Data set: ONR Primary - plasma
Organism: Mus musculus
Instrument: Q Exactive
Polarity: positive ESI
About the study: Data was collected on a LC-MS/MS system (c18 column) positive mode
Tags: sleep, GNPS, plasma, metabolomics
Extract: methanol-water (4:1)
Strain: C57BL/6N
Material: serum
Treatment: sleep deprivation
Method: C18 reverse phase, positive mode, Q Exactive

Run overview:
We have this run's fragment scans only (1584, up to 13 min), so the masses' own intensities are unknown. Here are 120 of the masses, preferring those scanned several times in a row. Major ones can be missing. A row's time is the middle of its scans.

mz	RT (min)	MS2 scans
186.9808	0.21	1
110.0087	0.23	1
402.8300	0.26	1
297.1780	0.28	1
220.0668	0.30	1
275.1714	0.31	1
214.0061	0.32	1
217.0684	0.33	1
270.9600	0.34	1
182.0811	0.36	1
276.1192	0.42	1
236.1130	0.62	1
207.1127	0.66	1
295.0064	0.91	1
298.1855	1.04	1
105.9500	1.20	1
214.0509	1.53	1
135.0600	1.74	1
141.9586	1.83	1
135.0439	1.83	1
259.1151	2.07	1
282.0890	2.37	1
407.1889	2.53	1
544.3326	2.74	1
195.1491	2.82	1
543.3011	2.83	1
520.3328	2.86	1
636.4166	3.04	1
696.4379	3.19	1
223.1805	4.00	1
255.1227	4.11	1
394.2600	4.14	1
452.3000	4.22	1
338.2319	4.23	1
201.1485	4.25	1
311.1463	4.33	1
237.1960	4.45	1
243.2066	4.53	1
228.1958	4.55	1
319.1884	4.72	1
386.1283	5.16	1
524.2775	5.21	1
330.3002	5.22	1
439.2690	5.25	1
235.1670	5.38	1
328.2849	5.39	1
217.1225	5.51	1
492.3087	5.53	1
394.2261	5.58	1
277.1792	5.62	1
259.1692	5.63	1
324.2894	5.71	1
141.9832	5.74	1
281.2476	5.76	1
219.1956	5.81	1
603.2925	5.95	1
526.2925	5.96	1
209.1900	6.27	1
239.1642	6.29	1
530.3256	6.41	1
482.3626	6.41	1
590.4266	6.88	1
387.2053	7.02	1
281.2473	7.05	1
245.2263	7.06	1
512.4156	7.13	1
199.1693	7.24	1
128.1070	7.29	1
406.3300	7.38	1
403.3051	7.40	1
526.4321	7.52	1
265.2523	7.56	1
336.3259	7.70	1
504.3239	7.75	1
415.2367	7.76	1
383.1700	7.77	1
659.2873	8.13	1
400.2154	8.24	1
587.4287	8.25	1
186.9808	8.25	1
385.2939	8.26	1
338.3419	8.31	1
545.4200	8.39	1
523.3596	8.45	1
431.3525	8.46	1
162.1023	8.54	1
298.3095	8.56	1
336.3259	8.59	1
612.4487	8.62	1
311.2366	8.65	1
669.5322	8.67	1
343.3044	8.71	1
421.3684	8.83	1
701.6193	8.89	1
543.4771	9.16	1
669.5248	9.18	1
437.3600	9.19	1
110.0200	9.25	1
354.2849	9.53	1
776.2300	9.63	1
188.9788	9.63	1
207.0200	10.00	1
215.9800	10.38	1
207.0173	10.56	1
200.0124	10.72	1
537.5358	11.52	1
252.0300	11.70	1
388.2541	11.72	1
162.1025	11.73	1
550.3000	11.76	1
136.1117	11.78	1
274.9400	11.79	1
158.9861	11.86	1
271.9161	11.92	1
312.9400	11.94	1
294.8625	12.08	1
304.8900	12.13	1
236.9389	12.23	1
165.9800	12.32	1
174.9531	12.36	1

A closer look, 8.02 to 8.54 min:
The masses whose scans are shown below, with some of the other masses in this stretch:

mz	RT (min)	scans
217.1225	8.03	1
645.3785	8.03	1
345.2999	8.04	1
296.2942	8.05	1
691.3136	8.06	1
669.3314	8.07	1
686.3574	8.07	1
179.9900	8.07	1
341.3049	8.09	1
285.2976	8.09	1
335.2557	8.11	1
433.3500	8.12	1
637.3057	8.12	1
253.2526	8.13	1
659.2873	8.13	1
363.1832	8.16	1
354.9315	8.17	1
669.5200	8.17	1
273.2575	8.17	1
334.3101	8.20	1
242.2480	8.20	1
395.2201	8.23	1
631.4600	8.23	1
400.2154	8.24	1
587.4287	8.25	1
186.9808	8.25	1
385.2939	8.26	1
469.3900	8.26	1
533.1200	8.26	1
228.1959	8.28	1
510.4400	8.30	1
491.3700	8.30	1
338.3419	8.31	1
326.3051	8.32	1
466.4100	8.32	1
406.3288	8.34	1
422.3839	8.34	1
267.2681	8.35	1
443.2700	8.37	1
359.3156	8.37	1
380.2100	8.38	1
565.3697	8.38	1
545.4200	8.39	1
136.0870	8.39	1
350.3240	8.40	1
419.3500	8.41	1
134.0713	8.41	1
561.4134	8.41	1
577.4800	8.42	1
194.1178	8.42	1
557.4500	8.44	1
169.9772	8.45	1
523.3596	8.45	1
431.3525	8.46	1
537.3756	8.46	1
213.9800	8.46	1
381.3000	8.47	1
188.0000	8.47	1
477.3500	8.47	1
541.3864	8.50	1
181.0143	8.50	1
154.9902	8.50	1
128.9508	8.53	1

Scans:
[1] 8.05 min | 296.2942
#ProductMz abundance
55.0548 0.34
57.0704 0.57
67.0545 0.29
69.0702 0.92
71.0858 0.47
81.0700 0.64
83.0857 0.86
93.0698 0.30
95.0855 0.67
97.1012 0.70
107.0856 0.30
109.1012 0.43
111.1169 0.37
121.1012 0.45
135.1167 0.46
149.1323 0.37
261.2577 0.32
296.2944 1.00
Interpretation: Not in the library, but it fragments like FA 18:1 amide offset by +14.0157 = +CH2. So [M+H]+ of C19H37NO. Reads as one more CH2 (methylated form or homolog).
Annotated peaks:
- 55.0548 C4H7+
- 57.0704 C4H9+
- 67.0545 C5H7+
- 69.0702 C5H9+
- 71.0858 C5H11+
- 81.0700 C6H9+
- 83.0857 C6H11+
- 93.0698 C7H9+
- 95.0855 C7H11+
- 97.1012 C7H13+
- 107.0856 C8H11+
- 109.1012 C8H13+
- 111.1169 C8H15+
- 121.1012 C9H13+
- 135.1167 C10H15+
- 149.1323 C11H17+
- 261.2577 C19H33+ loss of H2O + NH3
- 296.2944 C19H38NO+ (precursor)

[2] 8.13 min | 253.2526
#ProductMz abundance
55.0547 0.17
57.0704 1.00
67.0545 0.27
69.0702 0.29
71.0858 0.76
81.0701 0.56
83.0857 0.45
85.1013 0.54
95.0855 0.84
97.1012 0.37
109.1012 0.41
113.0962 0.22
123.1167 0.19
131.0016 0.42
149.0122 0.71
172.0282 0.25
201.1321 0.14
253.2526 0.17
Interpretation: Ion formula C17H33O+; adduct and structure open. Estimated probability 1.00.
Annotated peaks:
- 55.0547 C4H7+
- 57.0704 C4H9+
- 67.0545 C5H7+
- 69.0702 C5H9+
- 71.0858 C5H11+
- 81.0701 C6H9+
- 83.0857 C6H11+
- 85.1013 C6H13+
- 95.0855 C7H11+
- 97.1012 C7H13+
- 109.1012 C8H13+
- 113.0962 C7H13O+
- 123.1167 C9H15+
- 253.2526 C17H33O+ (precursor)

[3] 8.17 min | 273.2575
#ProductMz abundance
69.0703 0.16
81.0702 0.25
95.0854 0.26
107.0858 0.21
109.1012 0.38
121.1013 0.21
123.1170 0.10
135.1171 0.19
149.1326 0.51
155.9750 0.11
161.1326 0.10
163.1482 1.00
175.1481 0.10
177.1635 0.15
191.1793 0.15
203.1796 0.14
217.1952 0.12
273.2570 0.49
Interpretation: Ion formula C20H33+; adduct and structure open. Estimated probability 1.00.
Annotated peaks:
- 69.0703 C5H9+
- 81.0702 C6H9+
- 95.0854 C7H11+
- 107.0858 C8H11+
- 109.1012 C8H13+
- 121.1013 C9H13+
- 123.1170 C9H15+
- 135.1171 C10H15+
- 149.1326 C11H17+
- 161.1326 C12H17+
- 163.1482 C12H19+
- 175.1481 C13H19+ loss of C7H14
- 177.1635 C13H21+ loss of C7H12
- 191.1793 C14H23+ loss of C6H10
- 203.1796 C15H23+ loss of C5H10
- 217.1952 C16H25+ loss of C4H8
- 273.2570 C20H33+ (precursor)

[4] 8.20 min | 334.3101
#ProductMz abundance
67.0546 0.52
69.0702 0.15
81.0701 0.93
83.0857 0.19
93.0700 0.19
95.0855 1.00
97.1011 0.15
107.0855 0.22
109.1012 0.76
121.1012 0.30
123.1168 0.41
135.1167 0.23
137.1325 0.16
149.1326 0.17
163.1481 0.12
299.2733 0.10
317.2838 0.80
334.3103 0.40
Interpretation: Ion formula C22H40NO+; adduct and structure open. Estimated probability 1.00. Likely class: Fatty Acyls.
Annotated peaks:
- 67.0546 C5H7+
- 69.0702 C5H9+
- 81.0701 C6H9+
- 83.0857 C6H11+
- 93.0700 C7H9+
- 95.0855 C7H11+
- 97.1011 C7H13+
- 107.0855 C8H11+
- 109.1012 C8H13+
- 121.1012 C9H13+
- 123.1168 C9H15+
- 135.1167 C10H15+
- 137.1325 C10H17+
- 149.1326 C11H17+
- 163.1481 C12H19+
- 299.2733 C22H35+ loss of H2O + NH3
- 317.2838 C22H37O+ loss of NH3
- 334.3103 C22H40NO+ (precursor)

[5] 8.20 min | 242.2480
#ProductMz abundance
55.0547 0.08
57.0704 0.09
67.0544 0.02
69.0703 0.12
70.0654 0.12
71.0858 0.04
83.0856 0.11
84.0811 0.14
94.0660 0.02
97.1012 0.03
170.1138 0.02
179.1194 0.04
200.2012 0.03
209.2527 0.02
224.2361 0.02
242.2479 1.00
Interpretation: Ion C15H32NO+, likely [M+H]+ of C15H31NO; structure open. Estimated probability 0.90.
Annotated peaks:
- 55.0547 C4H7+
- 57.0704 C4H9+
- 67.0544 C5H7+
- 69.0703 C5H9+
- 70.0654 C4H8N+
- 71.0858 C5H11+
- 83.0856 C6H11+
- 84.0811 C5H10N+
- 97.1012 C7H13+
- 200.2012 C12H26NO+ loss of C3H6
- 242.2479 C15H32NO+ (precursor)

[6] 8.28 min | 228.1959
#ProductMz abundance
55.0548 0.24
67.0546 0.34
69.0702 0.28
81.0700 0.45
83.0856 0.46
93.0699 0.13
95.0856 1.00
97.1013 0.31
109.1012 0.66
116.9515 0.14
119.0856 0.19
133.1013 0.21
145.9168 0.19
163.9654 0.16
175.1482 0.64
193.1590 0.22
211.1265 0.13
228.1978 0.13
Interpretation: Ion formula C13H26NO2+; adduct and structure open. Estimated probability 1.00.
Annotated peaks:
- 55.0548 C4H7+
- 67.0546 C5H7+
- 69.0702 C5H9+
- 81.0700 C6H9+
- 83.0856 C6H11+
- 93.0699 C7H9+
- 95.0856 C7H11+
- 97.1013 C7H13+
- 109.1012 C8H13+
- 119.0856 C9H11+
- 133.1013 C10H13+
- 175.1482 C13H19+ loss of 2 H2O + NH3
- 193.1590 C13H21O+ loss of H2O + NH3
- 228.1978 C13H26NO2+ (precursor)

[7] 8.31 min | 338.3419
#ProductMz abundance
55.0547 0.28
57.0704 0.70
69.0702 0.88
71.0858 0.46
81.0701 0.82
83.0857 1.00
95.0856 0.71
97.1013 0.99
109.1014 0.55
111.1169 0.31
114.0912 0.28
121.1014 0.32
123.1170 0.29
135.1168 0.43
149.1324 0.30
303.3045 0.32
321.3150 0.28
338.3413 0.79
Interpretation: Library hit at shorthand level: FA 22:1 amide | C22H43NO | [M+H]+. The chain is known only by its carbons and double bonds.
Annotated peaks:
- 55.0547 C4H7+
- 57.0704 C4H9+
- 69.0702 C5H9+
- 71.0858 C5H11+
- 81.0701 C6H9+
- 83.0857 C6H11+
- 95.0856 C7H11+
- 97.1013 C7H13+
- 109.1014 C8H13+
- 111.1169 C8H15+
- 114.0912 C6H12NO+
- 121.1014 C9H13+
- 123.1170 C9H15+
- 135.1168 C10H15+
- 149.1324 C11H17+
- 303.3045 C22H39+ loss of H2O + NH3
- 321.3150 C22H41O+ loss of NH3
- 338.3413 C22H44NO+ (precursor)

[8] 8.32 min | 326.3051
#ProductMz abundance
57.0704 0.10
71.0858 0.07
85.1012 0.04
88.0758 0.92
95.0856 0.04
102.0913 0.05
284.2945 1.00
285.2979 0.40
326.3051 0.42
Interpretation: Ion formula C20H40NO2+; adduct and structure open. Estimated probability 0.99.
Annotated peaks:
- 57.0704 C4H9+
- 71.0858 C5H11+
- 85.1012 C6H13+
- 88.0758 C4H10NO+
- 95.0856 C7H11+
- 102.0913 C5H12NO+
- 284.2945 C18H38NO+ loss of C2H2O
- 326.3051 C20H40NO2+ (precursor)

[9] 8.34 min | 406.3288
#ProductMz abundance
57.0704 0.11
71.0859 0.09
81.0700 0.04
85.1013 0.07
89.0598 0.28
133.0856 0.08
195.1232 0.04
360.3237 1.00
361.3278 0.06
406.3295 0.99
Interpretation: Ion formula C23H45NNaO3+; adduct and structure open. Another ion of the same compound would help confirm this. Estimated probability 0.95.
Annotated peaks:
- 57.0704 C4H9+
- 71.0859 C5H11+
- 81.0700 C6H9+
- 85.1013 C6H13+
- 360.3237 C22H43NNaO+ loss of CH2O2
- 406.3295 C23H45NNaO3+ (precursor)

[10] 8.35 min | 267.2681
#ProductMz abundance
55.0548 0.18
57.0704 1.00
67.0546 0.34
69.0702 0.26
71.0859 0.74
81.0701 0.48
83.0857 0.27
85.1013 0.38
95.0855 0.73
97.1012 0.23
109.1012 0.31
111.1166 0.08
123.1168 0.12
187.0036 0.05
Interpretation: Ion formula C18H35O+; adduct and structure open. Estimated probability 1.00.
Annotated peaks:
- 55.0548 C4H7+
- 57.0704 C4H9+
- 67.0546 C5H7+
- 69.0702 C5H9+
- 71.0859 C5H11+
- 81.0701 C6H9+
- 83.0857 C6H11+
- 85.1013 C6H13+
- 95.0855 C7H11+
- 97.1012 C7H13+
- 109.1012 C8H13+
- 111.1166 C8H15+
- 123.1168 C9H15+

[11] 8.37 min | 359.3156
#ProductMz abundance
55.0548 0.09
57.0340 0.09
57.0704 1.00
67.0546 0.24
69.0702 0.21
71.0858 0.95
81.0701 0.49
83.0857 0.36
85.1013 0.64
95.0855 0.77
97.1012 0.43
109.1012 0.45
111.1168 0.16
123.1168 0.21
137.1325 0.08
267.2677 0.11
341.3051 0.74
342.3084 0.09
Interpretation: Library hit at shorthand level: MG 18:0 | C21H42O4 | [M+H]+.
Annotated peaks:
- 55.0548 C4H7+
- 57.0340 C3H5O+
- 57.0704 C4H9+
- 67.0546 C5H7+
- 69.0702 C5H9+
- 71.0858 C5H11+
- 81.0701 C6H9+
- 83.0857 C6H11+
- 85.1013 C6H13+
- 95.0855 C7H11+
- 97.1012 C7H13+
- 109.1012 C8H13+
- 111.1168 C8H15+
- 123.1168 C9H15+
- 137.1325 C10H17+
- 267.2677 C18H35O+ loss of C3H8O3
- 341.3051 C21H41O3+ loss of H2O

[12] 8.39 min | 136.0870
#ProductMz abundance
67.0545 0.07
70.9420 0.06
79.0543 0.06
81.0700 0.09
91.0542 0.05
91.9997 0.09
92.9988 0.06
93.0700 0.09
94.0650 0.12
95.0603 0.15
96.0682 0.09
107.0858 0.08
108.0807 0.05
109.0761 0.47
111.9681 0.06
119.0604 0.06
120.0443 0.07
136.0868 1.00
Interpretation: Ion formula C7H10N3+; adduct and structure open. Estimated probability 0.98.
Annotated peaks:
- 67.0545 C5H7+ loss of C2H3N3
- 79.0543 C6H7+ loss of CH3N3
- 81.0700 C6H9+ loss of CHN3
- 94.0650 C6H8N+ loss of CH2N2
- 95.0603 C5H7N2+ loss of C2H3N
- 109.0761 C6H9N2+ loss of HCN
- 119.0604 C7H7N2+ loss of NH3
- 136.0868 C7H10N3+ (precursor)

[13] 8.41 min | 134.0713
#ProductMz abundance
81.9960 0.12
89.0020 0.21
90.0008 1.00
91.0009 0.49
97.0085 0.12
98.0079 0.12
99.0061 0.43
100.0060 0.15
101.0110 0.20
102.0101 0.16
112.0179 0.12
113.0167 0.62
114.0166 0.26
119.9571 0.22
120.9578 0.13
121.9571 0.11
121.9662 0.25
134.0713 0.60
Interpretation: Tentative composition C7H8N3+. Possibly formed in the source. Some main peaks are unassigned, so the spectrum may be mixed.

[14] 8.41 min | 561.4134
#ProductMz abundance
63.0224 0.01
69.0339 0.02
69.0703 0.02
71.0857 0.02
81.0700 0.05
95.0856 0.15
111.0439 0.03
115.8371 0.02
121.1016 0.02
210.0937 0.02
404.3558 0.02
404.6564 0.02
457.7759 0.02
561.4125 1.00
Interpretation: Tentative composition C32H58NaO6+. A better scan would help confirm this. Estimated probability 0.70.
Annotated peaks:
- 63.0224 C5H3+
- 69.0339 C4H5O+
- 69.0703 C5H9+
- 71.0857 C5H11+
- 81.0700 C6H9+
- 95.0856 C7H11+
- 111.0439 C6H7O2+
- 121.1016 C9H13+
- 561.4125 C32H58NaO6+ (precursor)

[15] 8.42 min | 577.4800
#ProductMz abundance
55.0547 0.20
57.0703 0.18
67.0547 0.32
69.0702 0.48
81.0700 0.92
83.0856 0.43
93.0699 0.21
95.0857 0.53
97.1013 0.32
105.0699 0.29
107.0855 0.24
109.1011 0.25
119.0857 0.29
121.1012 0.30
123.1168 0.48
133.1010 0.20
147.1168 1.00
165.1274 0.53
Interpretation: Ranked ion formulas (unconfirmed): C36H65O5+ 0.69; C31H65N2O7+ 0.16; C34H66NaO5+ 0.09. The first would be C36H64O5 as [M+H]+. Assuming C36H65O5+: fragment formulas: 165.1274 C11H17O+, 147.1168 C11H15+, 133.1010 C10H13+, 123.1168 C9H15+, 121.1012 C9H13+, 119.0857 C9H11+, 109.1011 C8H13+, 107.0855 C8H11+, 105.0699 C8H9+, 97.1013 C7H13+, 95.0857 C7H11+, 93.0699 C7H9+, 83.0856 C6H11+, 81.0700 C6H9+, 69.0702 C5H9+, 67.0547 C5H7+, 57.0703 C4H9+, 55.0547 C4H7+.

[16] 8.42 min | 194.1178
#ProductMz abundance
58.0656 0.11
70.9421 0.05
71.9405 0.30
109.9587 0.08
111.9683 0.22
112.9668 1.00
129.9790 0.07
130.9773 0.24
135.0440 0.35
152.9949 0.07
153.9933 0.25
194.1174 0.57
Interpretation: Ion formula C11H16NO2+; adduct and structure open. A better scan would help confirm this. Some main peaks are unassigned, so the spectrum may be mixed.

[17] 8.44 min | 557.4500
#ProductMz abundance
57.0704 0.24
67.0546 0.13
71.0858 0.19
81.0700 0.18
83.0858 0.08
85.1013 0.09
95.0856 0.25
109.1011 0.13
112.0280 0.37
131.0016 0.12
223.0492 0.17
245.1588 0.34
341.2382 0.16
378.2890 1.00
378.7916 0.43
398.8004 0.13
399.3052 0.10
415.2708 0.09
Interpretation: Fragments with one fitting formula: 109.1011 C8H13+, 95.0856 C7H11+, 85.1013 C6H13+, 83.0858 C6H11+, 81.0700 C6H9+, 71.0858 C5H11+, 67.0546 C5H7+, 57.0704 C4H9+.

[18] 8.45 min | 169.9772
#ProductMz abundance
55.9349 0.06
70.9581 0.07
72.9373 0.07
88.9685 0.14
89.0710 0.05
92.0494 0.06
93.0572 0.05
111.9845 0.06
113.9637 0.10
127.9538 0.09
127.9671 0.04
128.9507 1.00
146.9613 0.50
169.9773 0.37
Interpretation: Likely inorganic or metal-containing ion. Estimated probability 0.80.

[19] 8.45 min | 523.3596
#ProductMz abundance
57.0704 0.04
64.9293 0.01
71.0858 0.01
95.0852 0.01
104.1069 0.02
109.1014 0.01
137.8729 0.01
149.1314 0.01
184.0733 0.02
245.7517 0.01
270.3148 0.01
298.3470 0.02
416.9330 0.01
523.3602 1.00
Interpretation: Fragments with one fitting formula: 109.1014 C8H13+, 104.1069 C5H14NO+, 95.0852 C7H11+, 71.0858 C5H11+, 57.0704 C4H9+.

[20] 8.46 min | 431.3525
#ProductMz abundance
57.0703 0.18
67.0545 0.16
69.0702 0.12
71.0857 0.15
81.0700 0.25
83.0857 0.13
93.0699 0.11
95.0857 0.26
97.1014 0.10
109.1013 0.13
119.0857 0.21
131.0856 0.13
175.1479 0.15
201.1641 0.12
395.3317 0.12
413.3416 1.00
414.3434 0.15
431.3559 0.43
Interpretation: Ion formula C28H47O3+; adduct and structure open. Estimated probability 0.99.
Annotated peaks:
- 57.0703 C4H9+
- 67.0545 C5H7+
- 69.0702 C5H9+
- 71.0857 C5H11+
- 81.0700 C6H9+
- 83.0857 C6H11+
- 93.0699 C7H9+
- 95.0857 C7H11+
- 97.1014 C7H13+
- 109.1013 C8H13+
- 119.0857 C9H11+
- 131.0856 C10H11+
- 175.1479 C13H19+
- 201.1641 C15H21+
- 395.3317 C28H43O+ loss of 2 H2O
- 413.3416 C28H45O2+ loss of H2O
- 431.3559 C28H47O3+ (precursor)

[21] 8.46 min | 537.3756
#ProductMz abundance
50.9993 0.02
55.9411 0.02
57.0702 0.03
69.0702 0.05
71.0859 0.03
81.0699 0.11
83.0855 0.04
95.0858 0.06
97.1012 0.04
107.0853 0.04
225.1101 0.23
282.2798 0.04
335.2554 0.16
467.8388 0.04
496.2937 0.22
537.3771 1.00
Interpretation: Ion C29H54NaO7+, likely [M+Na]+ of C29H54O7; structure open. Estimated probability 0.94.
Ranked candidates for C29H54O7 [M+Na]+:
- CCCCCCCCC(O)C(CCCCCCCC(=O)OC)OC(=O)CCCCCCCCC(=O)O, p=0.09
- not listed, p=0.91
Annotated peaks:
- 57.0702 C4H9+
- 69.0702 C5H9+
- 71.0859 C5H11+
- 81.0699 C6H9+
- 83.0855 C6H11+
- 95.0858 C7H11+
- 97.1012 C7H13+
- 107.0853 C8H11+
- 225.1101 C10H18NaO4+
- 335.2554 C19H36NaO3+
- 537.3771 C29H54NaO7+ (precursor)

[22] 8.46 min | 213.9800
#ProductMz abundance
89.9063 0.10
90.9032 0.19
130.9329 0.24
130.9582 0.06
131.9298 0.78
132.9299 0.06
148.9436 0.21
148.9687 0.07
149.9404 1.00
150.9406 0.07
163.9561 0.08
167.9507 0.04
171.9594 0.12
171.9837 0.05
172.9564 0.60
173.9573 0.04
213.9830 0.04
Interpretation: Likely inorganic or metal-containing ion. Estimated probability 0.80.

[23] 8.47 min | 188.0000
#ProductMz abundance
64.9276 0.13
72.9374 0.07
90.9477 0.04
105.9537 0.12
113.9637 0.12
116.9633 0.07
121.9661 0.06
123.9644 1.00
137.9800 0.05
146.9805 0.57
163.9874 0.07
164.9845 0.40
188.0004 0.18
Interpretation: Likely inorganic or metal-containing ion. Estimated probability 0.80.

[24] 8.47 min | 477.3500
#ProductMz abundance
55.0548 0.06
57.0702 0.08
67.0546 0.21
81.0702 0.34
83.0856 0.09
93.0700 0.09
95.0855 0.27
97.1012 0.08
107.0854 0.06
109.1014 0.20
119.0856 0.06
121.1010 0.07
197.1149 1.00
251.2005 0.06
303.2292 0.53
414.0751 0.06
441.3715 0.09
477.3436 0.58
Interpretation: Fragments with one fitting formula: 121.1010 C9H13+, 119.0856 C9H11+, 109.1014 C8H13+, 107.0854 C8H11+, 97.1012 C7H13+, 95.0855 C7H11+, 93.0700 C7H9+, 83.0856 C6H11+, 81.0702 C6H9+, 67.0546 C5H7+, 57.0702 C4H9+, 55.0548 C4H7+.

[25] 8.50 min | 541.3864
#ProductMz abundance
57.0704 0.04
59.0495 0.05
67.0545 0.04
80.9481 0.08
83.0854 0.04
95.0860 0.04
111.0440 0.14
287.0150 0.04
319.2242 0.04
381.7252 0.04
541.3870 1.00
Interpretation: Fragments with one fitting formula: 111.0440 C6H7O2+, 95.0860 C7H11+, 83.0854 C6H11+, 67.0545 C5H7+, 59.0495 C3H7O+, 57.0704 C4H9+.

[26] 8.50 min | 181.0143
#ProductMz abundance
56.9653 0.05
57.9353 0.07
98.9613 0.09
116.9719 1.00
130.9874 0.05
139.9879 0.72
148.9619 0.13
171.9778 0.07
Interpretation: Likely inorganic or metal-containing ion. Estimated probability 0.80.

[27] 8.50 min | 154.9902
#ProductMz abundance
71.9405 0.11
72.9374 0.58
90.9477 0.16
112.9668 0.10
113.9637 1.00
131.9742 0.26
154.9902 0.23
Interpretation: Likely inorganic or metal-containing ion. Estimated probability 0.80.

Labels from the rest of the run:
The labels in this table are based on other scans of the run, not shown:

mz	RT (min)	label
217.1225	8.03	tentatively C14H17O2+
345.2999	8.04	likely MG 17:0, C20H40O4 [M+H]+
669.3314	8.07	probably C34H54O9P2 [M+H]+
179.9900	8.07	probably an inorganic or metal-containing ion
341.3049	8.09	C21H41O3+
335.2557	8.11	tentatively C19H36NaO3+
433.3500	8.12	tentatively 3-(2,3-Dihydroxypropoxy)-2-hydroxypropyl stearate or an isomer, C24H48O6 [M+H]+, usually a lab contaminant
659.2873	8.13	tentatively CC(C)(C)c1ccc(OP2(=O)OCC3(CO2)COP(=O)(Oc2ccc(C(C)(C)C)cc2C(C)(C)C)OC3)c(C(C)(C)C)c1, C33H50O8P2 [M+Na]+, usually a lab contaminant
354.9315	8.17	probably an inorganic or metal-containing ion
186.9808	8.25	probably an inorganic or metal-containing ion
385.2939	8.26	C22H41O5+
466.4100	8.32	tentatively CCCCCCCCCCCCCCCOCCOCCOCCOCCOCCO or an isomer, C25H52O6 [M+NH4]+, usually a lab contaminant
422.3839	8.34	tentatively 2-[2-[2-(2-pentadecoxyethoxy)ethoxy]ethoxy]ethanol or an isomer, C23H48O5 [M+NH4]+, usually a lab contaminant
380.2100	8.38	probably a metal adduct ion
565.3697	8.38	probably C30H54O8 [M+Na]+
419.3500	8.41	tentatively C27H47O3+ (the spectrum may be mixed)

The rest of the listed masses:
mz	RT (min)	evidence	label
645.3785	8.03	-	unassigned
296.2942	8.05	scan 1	probably C19H37NO [M+H]+
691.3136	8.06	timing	probably [M+Na]+ of the molecule that gives 669.3314 (C34H54O9P2)
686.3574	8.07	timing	probably [M+NH4]+ of the molecule that gives 669.3314 (C34H54O9P2)
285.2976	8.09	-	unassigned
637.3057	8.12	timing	probably [M+H]+ of the molecule that gives 659.2873 (C33H50O8P2), usually a lab contaminant
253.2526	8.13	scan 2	C17H33O+
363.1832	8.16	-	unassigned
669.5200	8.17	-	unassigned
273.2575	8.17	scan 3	C20H33+
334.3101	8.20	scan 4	C22H40NO+
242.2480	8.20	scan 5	probably C15H31NO [M+H]+
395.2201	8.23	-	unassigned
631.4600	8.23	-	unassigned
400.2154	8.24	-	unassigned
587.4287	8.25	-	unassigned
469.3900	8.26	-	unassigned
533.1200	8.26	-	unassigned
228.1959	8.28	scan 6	C13H26NO2+
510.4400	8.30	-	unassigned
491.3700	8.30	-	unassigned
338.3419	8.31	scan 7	putatively FA 22:1 amide, C22H43NO [M+H]+, usually a lab contaminant
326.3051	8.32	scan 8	C20H40NO2+
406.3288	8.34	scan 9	probably C23H45NNaO3+
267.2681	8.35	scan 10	C18H35O+
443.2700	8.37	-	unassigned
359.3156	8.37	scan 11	putatively MG 18:0, C21H42O4 [M+H]+
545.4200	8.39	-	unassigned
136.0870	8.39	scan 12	C7H10N3+
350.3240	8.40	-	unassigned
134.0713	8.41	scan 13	tentatively C7H8N3+ (the spectrum may be mixed)
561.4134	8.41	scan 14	tentatively C32H58NaO6+
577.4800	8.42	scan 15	unassigned
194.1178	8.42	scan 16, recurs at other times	probably C11H16NO2+ (the spectrum may be mixed) (perhaps background, or a peak's tail)
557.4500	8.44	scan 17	unassigned
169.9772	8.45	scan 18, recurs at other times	probably an inorganic or metal-containing ion (perhaps background, or a peak's tail)
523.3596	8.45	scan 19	unassigned
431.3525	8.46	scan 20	C28H47O3+
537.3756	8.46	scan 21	probably C29H54O7 [M+Na]+
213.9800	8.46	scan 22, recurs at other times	probably an inorganic or metal-containing ion (perhaps background, or a peak's tail)
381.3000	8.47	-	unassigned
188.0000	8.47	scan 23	probably an inorganic or metal-containing ion
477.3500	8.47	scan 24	unassigned
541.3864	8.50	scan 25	unassigned
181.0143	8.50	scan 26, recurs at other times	probably an inorganic or metal-containing ion (perhaps background, or a peak's tail)
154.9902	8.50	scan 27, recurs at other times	probably an inorganic or metal-containing ion (perhaps background, or a peak's tail)
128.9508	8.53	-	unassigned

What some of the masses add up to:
- At 8.07 min, 3 masses probably come from one molecule, C34H54O9P2: 669.3314 [M+H]+, 691.3136 [M+Na]+ and 686.3574 [M+NH4]+.
- At 8.13 min, 2 masses probably come from one molecule, tentatively CC(C)(C)c1ccc(OP2(=O)OCC3(CO2)COP(=O)(Oc2ccc(C(C)(C)C)cc2C(C)(C)C)OC3)c(C(C)(C)C)c1 (C33H50O8P2), usually a lab contaminant: 659.2873 [M+Na]+ and 637.3057 [M+H]+.